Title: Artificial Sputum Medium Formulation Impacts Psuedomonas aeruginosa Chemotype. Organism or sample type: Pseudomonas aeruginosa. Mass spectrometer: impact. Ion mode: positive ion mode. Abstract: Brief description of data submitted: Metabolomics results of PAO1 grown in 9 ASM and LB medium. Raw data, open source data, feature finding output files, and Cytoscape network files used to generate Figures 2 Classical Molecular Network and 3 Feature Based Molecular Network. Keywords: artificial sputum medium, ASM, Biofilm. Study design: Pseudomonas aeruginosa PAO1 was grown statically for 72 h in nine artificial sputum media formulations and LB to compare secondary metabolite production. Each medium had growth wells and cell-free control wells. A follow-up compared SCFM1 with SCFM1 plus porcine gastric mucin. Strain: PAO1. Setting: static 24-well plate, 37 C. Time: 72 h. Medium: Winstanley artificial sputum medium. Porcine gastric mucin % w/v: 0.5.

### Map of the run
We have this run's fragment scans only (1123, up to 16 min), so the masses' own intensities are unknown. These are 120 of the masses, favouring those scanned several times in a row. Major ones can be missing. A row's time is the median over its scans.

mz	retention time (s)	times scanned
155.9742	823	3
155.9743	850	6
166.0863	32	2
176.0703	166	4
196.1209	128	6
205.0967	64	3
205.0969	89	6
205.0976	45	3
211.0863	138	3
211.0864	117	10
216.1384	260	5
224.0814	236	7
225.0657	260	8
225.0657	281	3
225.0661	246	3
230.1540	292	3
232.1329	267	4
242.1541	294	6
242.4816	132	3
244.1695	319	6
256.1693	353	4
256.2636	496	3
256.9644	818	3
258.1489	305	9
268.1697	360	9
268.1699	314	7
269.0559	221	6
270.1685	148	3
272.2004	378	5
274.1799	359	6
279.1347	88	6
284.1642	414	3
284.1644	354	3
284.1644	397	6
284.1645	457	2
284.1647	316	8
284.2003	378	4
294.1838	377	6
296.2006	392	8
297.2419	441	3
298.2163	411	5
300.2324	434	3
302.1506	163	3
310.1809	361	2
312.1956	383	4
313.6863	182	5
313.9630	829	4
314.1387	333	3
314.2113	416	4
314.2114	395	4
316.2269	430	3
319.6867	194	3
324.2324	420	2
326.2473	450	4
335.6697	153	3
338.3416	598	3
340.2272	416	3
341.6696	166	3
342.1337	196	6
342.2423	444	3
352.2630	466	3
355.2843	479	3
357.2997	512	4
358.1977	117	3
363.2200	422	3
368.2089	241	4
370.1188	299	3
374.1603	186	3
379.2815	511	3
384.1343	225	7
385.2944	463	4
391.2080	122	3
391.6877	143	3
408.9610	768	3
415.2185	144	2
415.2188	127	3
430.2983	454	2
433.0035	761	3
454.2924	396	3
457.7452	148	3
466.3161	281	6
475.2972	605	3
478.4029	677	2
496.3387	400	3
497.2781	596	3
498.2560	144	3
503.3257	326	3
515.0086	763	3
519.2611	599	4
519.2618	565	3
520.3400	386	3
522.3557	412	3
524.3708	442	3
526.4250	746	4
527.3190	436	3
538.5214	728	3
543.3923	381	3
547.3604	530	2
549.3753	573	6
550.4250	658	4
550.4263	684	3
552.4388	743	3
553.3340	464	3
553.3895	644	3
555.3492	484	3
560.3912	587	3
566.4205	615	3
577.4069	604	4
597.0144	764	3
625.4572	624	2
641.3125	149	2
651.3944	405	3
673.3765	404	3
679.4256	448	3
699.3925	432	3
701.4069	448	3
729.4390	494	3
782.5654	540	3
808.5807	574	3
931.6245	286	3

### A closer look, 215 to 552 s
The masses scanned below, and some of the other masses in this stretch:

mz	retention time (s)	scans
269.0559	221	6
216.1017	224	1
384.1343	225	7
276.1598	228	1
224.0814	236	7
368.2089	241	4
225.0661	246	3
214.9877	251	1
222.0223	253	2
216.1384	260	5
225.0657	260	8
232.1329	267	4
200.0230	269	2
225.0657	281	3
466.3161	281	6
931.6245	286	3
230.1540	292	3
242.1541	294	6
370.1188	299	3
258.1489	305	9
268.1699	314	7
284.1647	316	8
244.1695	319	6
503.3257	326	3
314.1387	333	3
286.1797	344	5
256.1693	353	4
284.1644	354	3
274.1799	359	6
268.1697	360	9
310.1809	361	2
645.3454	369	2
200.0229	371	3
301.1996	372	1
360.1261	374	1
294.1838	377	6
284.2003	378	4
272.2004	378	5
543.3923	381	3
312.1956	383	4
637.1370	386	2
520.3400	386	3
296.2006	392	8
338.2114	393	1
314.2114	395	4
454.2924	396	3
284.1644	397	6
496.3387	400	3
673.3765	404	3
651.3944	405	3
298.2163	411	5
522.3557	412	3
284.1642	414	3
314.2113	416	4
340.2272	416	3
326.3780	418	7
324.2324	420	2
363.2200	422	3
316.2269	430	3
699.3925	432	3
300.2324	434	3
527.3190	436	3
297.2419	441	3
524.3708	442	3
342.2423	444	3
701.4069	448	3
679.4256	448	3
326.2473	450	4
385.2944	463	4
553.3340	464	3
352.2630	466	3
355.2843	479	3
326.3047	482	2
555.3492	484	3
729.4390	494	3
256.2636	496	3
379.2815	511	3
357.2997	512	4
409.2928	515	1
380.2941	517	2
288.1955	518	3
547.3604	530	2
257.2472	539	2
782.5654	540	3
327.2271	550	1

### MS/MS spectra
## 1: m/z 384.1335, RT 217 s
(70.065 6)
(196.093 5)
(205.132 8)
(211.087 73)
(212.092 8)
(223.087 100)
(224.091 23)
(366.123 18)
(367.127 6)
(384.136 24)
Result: Ion C23H18N3O3+, likely [M+H]+ of C23H17N3O3; structure open. A better scan would help confirm this.
Assigned peaks:
  70.065 = C4H8N+
  211.087 = C13H11N2O+
  223.087 = C14H11N2O+
  366.123 = C23H16N3O2+ (H2O lost)
  384.136 = precursor

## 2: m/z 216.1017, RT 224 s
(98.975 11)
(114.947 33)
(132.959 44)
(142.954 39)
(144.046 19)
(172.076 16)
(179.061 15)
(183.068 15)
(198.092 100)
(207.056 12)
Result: Ion C13H14NO2+, likely [M+H]+ of C13H13NO2; structure open.

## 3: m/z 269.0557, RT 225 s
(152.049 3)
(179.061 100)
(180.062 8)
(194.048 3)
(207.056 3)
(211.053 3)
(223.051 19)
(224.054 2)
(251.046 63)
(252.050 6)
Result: [M+H]+ of C14H8N2O4, probably Phenazine-1,6-dicarboxylic acid, O=C(O)c1cccc2nc3c(C(=O)O)cccc3nc12. Likely class: Diazanaphthalenes.
Assigned peaks:
  179.061 = C12H7N2+ (C2H2O4 lost)
  223.051 = C13H7N2O2+ (CH2O2 lost)
Structure candidates for C14H8N2O4 [M+H]+, most likely first:
  79% Phenazine-1,6-dicarboxylic acid, O=C(O)c1cccc2nc3c(C(=O)O)cccc3nc12
  21% something else

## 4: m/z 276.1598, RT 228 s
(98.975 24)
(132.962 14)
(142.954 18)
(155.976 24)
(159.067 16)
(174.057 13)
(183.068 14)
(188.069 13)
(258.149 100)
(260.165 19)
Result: Tentative composition C16H22NO3+.

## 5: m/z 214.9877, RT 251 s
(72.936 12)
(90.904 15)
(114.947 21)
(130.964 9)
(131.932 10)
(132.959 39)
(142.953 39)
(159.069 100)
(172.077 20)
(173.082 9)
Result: Likely inorganic or metal-containing ion. A better scan would help confirm this.

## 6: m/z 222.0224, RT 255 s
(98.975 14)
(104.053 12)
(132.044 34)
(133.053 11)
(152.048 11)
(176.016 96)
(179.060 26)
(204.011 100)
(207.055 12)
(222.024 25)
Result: [M+H]+ of C10H7NO3S, probably Aeruginoic acid, O=C(O)c1csc(-c2ccccc2O)n1. Likely class: Azoles.
Assigned peaks:
  132.044 = C8H6NO+ (C2H2O2S lost)
  133.053 = C8H7NO+•
  176.016 = C9H6NOS+ (CH2O2 lost)
  204.011 = C10H6NO2S+ (H2O lost)
  222.024 = precursor
Structure candidates for C10H7NO3S [M+H]+, most likely first:
  77% Aeruginoic acid, O=C(O)c1csc(-c2ccccc2O)n1
  23% something else

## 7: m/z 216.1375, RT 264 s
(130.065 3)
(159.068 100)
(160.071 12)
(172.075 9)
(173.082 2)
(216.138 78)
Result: [M+H]+ of C14H17NO; best candidate, uncertain: Pseudane V, CCCCCc1cc(=O)c2ccccc2[nH]1. Likely class: Quinolines and derivatives.
Assigned peaks:
  159.068 = C10H9NO+•
  172.075 = C11H10NO+ (C3H8 lost)
  216.138 = precursor
Structure candidates for C14H17NO [M+H]+, most likely first:
  55% Pseudane V, CCCCCc1cc(=O)c2ccccc2[nH]1
  10% 2-isopentylquinoline-4-one, CC(C)CCc1cc(=O)c2ccccc2[nH]1
  35% something else

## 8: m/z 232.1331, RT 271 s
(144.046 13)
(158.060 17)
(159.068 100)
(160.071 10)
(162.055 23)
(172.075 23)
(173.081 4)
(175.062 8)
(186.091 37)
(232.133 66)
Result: [M+H]+ of C14H17NO2; best candidate, uncertain: 1-hydroxy-2-pentylquinolin-4-one, CCCCCc1cc(=O)c2ccccc2n1O. Likely class: Quinolines and derivatives.
Assigned peaks:
  158.060 = C10H8NO+ (C4H10O lost)
  159.068 = C10H9NO+•
  162.055 = C9H8NO2+ (C5H10 lost)
  172.075 = C11H10NO+ (C3H8O lost)
  186.091 = C12H12NO+ (C2H6O lost)
  232.133 = precursor
Structure candidates for C14H17NO2 [M+H]+, most likely first:
  59% 1-hydroxy-2-pentylquinolin-4-one, CCCCCc1cc(=O)c2ccccc2n1O
  41% something else

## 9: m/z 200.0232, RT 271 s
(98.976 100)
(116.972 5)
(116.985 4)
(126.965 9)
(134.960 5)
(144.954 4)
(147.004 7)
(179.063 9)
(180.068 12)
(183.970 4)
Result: Likely inorganic or metal-containing ion.

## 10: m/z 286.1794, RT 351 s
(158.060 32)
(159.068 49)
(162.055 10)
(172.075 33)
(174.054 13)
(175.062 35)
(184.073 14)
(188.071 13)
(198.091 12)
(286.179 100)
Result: [M+H]+ of C18H23NO2; best candidate, uncertain: 1-hydroxy-2-(non-1-en-1-yl)quinolin-4-one, CCCCCCCC=Cc1cc(=O)c2ccccc2n1O. Likely class: Quinolines and derivatives.
Assigned peaks:
  158.060 = C10H8NO+
  159.068 = C10H9NO+•
  162.055 = C9H8NO2+
  172.075 = C11H10NO+
  174.054 = C10H8NO2+
  175.062 = C10H9NO2+•
  188.071 = C11H10NO2+ (C7H14 lost)
  198.091 = C13H12NO+ (C5H12O lost)
  286.179 = precursor
Structure candidates for C18H23NO2 [M+H]+, most likely first:
  56% 1-hydroxy-2-(non-1-en-1-yl)quinolin-4-one, CCCCCCCC=Cc1cc(=O)c2ccccc2n1O
  17% CCCCCC=CCc1c(C)c(O)c2ccccc2[n+]1[O-]
  27% something else

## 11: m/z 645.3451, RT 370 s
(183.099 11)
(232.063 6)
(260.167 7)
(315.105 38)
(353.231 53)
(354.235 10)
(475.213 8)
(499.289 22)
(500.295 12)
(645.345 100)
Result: Ion C30H54NaO13+, likely [M+Na]+ of C30H54O13; structure open.
Assigned peaks:
  183.099 = C8H16NaO3+
  315.105 = C12H20NaO8+
  475.213 = C20H36NaO11+
  645.345 = precursor
Structure candidates for C30H54O13 [M+Na]+, most likely first:
  39% CCCCCCCC(CC(=O)O)OC(=O)CC(CCCCC)OC1OC(C)C(O)C(O)C1OC1OC(C)C(O)C(O)C1O
  5% CCCCCCCC(CC(=O)OC(CCCCC)CC(=O)O)OC1OC(C)C(O)C(O)C1OC1OC(C)C(O)C(O)C1O
  56% something else

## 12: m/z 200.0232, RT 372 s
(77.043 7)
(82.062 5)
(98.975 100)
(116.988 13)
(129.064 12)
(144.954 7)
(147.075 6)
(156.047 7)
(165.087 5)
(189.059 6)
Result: Likely inorganic or metal-containing ion. A better scan would help confirm this.

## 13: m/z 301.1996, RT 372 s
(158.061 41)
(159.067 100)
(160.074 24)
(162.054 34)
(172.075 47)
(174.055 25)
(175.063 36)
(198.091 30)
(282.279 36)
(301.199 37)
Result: Tentative composition C19H26NO2+. The selected precursor is its M+1 isotope peak.

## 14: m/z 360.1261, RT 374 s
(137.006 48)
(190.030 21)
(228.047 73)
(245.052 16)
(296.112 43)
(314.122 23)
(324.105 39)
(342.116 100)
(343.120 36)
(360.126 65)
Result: Losses from the precursor: H2O to 342.116, 2 H2O to 324.105, CH2O2 to 314.122.

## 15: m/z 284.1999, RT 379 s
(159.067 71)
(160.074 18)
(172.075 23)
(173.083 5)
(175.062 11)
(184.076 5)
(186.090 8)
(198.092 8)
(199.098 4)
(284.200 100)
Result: Ion C19H26NO+, likely [M+H]+ of C19H25NO; structure open. Likely class: Quinolines and derivatives.
Assigned peaks:
  159.067 = C10H9NO+•
  172.075 = C11H10NO+
  184.076 = C12H10NO+
  198.092 = C13H12NO+ (C6H14 lost)
  284.200 = precursor
Structure candidates for C19H25NO [M+H]+, most likely first:
  10% CCCCCCCC=CCc1cc(=O)c2ccccc2[nH]1 (in silico)
  90% something else

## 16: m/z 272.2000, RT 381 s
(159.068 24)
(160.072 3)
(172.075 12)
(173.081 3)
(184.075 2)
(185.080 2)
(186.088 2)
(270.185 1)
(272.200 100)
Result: [M+H]+ of C18H25NO; probably 2-Nonylquinolin-4(1h)-One, CCCCCCCCCc1cc(=O)c2ccccc2[nH]1 or a near isomer. Likely class: Quinolines and derivatives.
Assigned peaks:
  159.068 = C10H9NO+•
  172.075 = C11H10NO+
  272.200 = precursor
Structure candidates for C18H25NO [M+H]+, most likely first:
  33% 2-Nonylquinolin-4(1h)-One, CCCCCCCCCc1cc(=O)c2ccccc2[nH]1
  4% 3-methyl-2-octyl-1H-quinolin-4-one, CCCCCCCCc1[nH]c2ccccc2c(=O)c1C
  63% something else

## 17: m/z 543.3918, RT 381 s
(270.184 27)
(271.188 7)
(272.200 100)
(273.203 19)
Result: Elutes with scan 16, and together they fit one molecule, C18H25NO, as [M+H]+ there and [2M+H]+ here. So this ion is probably C36H51N2O2+.
Assigned peaks:
  270.184 = C18H24NO+
  272.200 = C18H26NO+

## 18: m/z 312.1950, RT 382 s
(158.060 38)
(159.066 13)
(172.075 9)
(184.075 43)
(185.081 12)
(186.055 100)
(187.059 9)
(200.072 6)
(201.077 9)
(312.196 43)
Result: Tentative formulas, best first: C20H26NO2+, score 0.86. If right, neutral C20H25NO2, [M+H]+. Assuming C20H26NO2+: fragment formulas: 200.072 C12H10NO2+, 186.055 C11H8NO2+, 184.075 C12H10NO+, 172.075 C11H10NO+, 158.060 C10H8NO+.

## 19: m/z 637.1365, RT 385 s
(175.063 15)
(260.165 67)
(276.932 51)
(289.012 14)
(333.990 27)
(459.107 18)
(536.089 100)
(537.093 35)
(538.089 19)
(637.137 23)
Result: Tentative formulas, best first: C20H31N4NaO16P+, score 0.17.

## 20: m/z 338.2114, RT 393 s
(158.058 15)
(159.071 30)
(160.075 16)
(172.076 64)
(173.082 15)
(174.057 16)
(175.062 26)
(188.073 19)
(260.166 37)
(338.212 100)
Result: Ion formula C22H28NO2+; adduct and structure open.

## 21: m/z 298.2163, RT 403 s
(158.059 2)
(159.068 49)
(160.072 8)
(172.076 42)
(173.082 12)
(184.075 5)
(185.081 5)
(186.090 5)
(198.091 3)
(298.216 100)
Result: [M+H]+ of C20H27NO; a weak lead is CCCCCCCCC=CCc1cc(=O)c2ccccc2[nH]1 or something close to it. Likely class: Quinolines and derivatives.
Assigned peaks:
  159.068 = C10H9NO+•
  172.076 = C11H10NO+
  184.075 = C12H10NO+
  198.091 = C13H12NO+
  298.216 = precursor

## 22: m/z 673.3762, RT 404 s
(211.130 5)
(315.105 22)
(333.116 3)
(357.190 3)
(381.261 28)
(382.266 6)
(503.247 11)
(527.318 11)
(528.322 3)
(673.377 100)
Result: [M+Na]+ of C32H58O13; a weak lead is Rha-Rha-C10-C10, CCCCCCCC(CC(=O)O)OC(=O)CC(CCCCCCC)OC1OC(C)C(O)C(O)C1OC1OC(C)C(O)C(O)C1O or something close to it. Likely class: Fatty Acyls.
Assigned peaks:
  211.130 = C10H20NaO3+
  315.105 = C12H20NaO8+
  381.261 = C20H38NaO5+
  527.318 = C26H48NaO9+
  673.377 = precursor

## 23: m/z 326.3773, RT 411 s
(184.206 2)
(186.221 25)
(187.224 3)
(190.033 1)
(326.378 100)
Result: [M]+ of C22H48N; probably Didecyl-dimethylammonium, CCCCCCCCCC[N+](C)(C)CCCCCCCCCC or a near isomer. Likely class: Organonitrogen compounds.
Assigned peaks:
  184.206 = C12H26N+
  186.221 = C12H28N+
  326.378 = precursor

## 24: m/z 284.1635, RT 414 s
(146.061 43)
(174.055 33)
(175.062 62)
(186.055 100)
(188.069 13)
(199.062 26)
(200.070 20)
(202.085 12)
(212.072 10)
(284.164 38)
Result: Tentative composition C18H22NO2+. This spectrum alone may not be enough to confirm it.
Assigned peaks:
  146.061 = C9H8NO+
  174.055 = C10H8NO2+
  175.062 = C10H9NO2+•
  186.055 = C11H8NO2+ (C7H14 lost)
  199.062 = C12H9NO2+•
  200.070 = C12H10NO2+ (C6H12 lost)
  284.164 = precursor

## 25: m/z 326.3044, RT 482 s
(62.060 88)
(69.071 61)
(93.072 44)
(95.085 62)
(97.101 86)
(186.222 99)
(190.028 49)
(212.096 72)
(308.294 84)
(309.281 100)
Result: [M+H]+ of NAE 18:1, C20H39NO2 (rule-based lipid annotation).
Assigned peaks:
  62.060 = C2H8NO+
  69.071 = C5H9+
  95.085 = C7H11+
  97.101 = C7H13+
  186.222 = C12H28N+
  308.294 = C20H38NO+ (H2O lost)

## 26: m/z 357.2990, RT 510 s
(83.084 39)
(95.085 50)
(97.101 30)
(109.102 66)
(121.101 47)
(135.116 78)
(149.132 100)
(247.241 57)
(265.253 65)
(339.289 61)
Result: Lipid MG 18:1 (C21H40O4, [M+H]+); chains and positions are not fixed.
Assigned peaks:
  95.085 = C7H11+
  97.101 = C7H13+
  109.102 = C8H13+
  121.101 = C9H13+
  135.116 = C10H15+
  149.132 = C11H17+
  247.241 = C18H31+
  265.253 = C18H33O+ (C3H8O3 lost)
  339.289 = C21H39O3+ (H2O lost)

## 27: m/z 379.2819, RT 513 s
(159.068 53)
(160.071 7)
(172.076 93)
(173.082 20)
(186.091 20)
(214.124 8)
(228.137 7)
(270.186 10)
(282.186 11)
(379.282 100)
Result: Appears at about the same time as scan 26, and the two masses fit one molecule, C21H40O4, as [M+H]+ there and [M+Na]+ here. The ion is then C21H40NaO4+.

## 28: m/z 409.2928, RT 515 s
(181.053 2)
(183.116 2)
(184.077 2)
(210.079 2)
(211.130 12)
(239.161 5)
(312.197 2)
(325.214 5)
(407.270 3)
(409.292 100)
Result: Tentative composition C22H42NaO5+. A better scan would help confirm this.
Assigned peaks:
  183.116 = C14H15+
  211.130 = C10H20NaO3+
  239.161 = C12H24NaO3+
  409.292 = precursor

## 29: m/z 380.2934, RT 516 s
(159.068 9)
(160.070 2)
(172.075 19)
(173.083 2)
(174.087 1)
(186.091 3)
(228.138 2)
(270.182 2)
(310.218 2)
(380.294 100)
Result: Tentative composition C26H38NO+.
Assigned peaks:
  159.068 = C10H9NO+•
  172.075 = C11H10NO+
  173.083 = C11H11NO+•
  186.091 = C12H12NO+
  228.138 = C15H18NO+
  380.294 = precursor
Structure candidates for C26H37NO [M+H]+, most likely first:
  19% CCCCCC=CCC=CCCCCCCCc1cc(=O)c2ccccc2[nH]1 (in silico)
  81% something else

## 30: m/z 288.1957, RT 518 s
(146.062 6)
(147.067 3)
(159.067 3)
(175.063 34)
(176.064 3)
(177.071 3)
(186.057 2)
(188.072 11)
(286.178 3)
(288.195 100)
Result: Ion formula C18H26NO2+; adduct and structure open. Likely class: Quinolines and derivatives. A better scan would help confirm this.
Assigned peaks:
  175.063 = C10H9NO2+•
  288.195 = precursor

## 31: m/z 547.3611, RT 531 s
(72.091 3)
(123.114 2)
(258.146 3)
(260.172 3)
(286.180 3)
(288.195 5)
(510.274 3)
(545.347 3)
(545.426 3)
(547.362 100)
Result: Ion formula C30H52NaO7+; adduct and structure open. This ion alone may not settle the call.

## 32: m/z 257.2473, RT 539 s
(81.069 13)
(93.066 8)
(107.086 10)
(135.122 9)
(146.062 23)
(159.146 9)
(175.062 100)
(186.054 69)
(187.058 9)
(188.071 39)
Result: Tentative composition C16H33O2+. A better scan would help confirm this. Some main peaks are unassigned, so the spectrum may be mixed.

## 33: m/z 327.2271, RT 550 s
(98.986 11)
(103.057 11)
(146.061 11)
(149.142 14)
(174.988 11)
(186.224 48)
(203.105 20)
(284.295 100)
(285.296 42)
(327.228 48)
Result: Not annotated.

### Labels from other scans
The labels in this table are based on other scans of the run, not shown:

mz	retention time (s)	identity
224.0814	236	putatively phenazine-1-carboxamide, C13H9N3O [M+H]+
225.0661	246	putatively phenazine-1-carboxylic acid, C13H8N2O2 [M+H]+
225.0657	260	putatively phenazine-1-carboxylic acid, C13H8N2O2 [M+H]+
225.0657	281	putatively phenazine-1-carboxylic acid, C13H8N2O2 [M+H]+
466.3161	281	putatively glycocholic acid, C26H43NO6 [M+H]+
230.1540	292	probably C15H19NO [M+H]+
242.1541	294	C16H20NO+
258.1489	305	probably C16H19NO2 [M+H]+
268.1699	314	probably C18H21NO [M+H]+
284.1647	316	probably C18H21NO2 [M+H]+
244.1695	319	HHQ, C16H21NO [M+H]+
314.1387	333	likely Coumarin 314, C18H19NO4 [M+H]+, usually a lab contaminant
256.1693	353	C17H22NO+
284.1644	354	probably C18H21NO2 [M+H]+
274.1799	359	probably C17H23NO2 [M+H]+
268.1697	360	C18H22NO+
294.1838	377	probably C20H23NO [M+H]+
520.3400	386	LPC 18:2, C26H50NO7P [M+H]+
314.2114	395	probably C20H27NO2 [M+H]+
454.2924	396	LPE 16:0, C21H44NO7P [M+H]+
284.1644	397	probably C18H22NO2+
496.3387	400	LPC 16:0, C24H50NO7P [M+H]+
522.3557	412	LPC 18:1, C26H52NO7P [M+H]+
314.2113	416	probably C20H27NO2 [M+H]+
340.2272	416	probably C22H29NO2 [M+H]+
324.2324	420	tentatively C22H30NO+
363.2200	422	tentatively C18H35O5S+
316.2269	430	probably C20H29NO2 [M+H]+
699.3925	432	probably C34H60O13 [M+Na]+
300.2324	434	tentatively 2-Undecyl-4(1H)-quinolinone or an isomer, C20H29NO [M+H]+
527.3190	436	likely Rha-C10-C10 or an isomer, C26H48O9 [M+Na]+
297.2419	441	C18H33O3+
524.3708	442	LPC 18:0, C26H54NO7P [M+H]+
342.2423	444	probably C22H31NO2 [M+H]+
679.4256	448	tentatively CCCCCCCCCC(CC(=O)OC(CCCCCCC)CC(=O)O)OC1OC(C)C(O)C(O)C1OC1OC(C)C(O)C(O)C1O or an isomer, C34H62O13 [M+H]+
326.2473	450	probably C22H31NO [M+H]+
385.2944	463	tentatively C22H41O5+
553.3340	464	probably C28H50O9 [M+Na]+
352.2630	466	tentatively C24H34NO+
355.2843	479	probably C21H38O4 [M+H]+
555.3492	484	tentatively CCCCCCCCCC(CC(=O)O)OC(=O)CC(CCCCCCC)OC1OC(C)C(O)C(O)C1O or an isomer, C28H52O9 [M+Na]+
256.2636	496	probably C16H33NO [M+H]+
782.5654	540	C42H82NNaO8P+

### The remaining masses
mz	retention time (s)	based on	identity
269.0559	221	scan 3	likely Phenazine-1,6-dicarboxylic acid, C14H8N2O4 [M+H]+
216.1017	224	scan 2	probably C13H13NO2 [M+H]+
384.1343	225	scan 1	probably C23H17N3O3 [M+H]+
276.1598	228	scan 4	tentatively C16H22NO3+
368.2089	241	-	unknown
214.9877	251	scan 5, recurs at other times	probably an inorganic or metal-containing ion (perhaps background, or a peak's tail)
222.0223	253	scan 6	likely Aeruginoic acid, C10H7NO3S [M+H]+
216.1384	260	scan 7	tentatively Pseudane V, C14H17NO [M+H]+
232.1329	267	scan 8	tentatively 1-hydroxy-2-pentylquinolin-4-one, C14H17NO2 [M+H]+
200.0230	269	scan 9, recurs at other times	probably an inorganic or metal-containing ion (perhaps background, or a peak's tail)
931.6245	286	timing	probably [2M+H]+ of the molecule that gives 466.3161 (putatively glycocholic acid)
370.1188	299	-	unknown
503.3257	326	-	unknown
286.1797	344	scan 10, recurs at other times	tentatively 1-hydroxy-2-(non-1-en-1-yl)quinolin-4-one, C18H23NO2 [M+H]+ (perhaps background, or a peak's tail)
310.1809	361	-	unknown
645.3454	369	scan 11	probably C30H54O13 [M+Na]+
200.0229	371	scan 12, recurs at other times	probably an inorganic or metal-containing ion (perhaps background, or a peak's tail)
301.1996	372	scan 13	perhaps an isotope peak of C19H26NO2+
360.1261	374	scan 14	unknown
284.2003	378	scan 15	probably C19H25NO [M+H]+
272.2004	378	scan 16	likely 2-Nonylquinolin-4(1h)-One or an isomer, C18H25NO [M+H]+
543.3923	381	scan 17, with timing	probably [2M+H]+ of the molecule that gives 272.2004 (likely 2-Nonylquinolin-4(1h)-One or an isomer)
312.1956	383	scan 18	unknown
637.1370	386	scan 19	unknown
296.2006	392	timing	probably [M+H-H2O]+ of the molecule that gives 314.2114 (C20H27NO2)
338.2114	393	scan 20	probably C22H28NO2+
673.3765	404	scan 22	tentatively Rha-Rha-C10-C10 or an isomer, C32H58O13 [M+Na]+
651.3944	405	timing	probably [M+H]+ of the molecule that gives 673.3765 (tentatively Rha-Rha-C10-C10 or an isomer)
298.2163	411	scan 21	tentatively CCCCCCCCC=CCc1cc(=O)c2ccccc2[nH]1 or an isomer, C20H27NO [M+H]+
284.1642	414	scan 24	tentatively C18H22NO2+
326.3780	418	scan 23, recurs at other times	likely Didecyl-dimethylammonium or an isomer, C22H48N [M]+, usually a lab contaminant (perhaps background, or a peak's tail)
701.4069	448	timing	probably [M+Na]+ of the molecule that gives 679.4256 (C34H62O13)
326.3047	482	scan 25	NAE 18:1, C20H39NO2 [M+H]+
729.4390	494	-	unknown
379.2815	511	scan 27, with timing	probably [M+Na]+ of the molecule that gives 357.2997 (MG 18:1)
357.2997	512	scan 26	MG 18:1, C21H40O4 [M+H]+
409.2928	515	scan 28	tentatively C22H42NaO5+
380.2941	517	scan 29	tentatively C26H38NO+
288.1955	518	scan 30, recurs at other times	probably C18H26NO2+ (perhaps background, or a peak's tail)
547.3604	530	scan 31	probably C30H52NaO7+
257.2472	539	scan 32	tentatively C16H33O2+ (the spectrum may be mixed)
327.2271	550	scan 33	unknown

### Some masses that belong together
- At 281 s, 2 masses probably come from one molecule, putatively glycocholic acid (C26H43NO6): 466.3161 [M+H]+ and 931.6245 [2M+H]+.
- At 378 s, 2 masses probably come from one molecule, likely 2-Nonylquinolin-4(1h)-One or an isomer (C18H25NO): 272.2004 [M+H]+ and 543.3923 [2M+H]+.
- At 395 s, 2 masses probably come from one molecule, C20H27NO2: 314.2114 [M+H]+ and 296.2006 [M+H-H2O]+.
- At 404 s, 2 masses probably come from one molecule, tentatively Rha-Rha-C10-C10 or an isomer (C32H58O13): 673.3765 [M+Na]+ and 651.3944 [M+H]+.
- At 448 s, 2 masses probably come from one molecule, tentatively CCCCCCCCCC(CC(=O)OC(CCCCCCC)CC(=O)O)OC1OC(C)C(O)C(O)C1OC1OC(C)C(O)C(O)C1O or an isomer (C34H62O13): 679.4256 [M+H]+ and 701.4069 [M+Na]+.
- At 512 s, 2 masses probably come from one molecule, MG 18:1 (C21H40O4): 357.2997 [M+H]+ and 379.2815 [M+Na]+.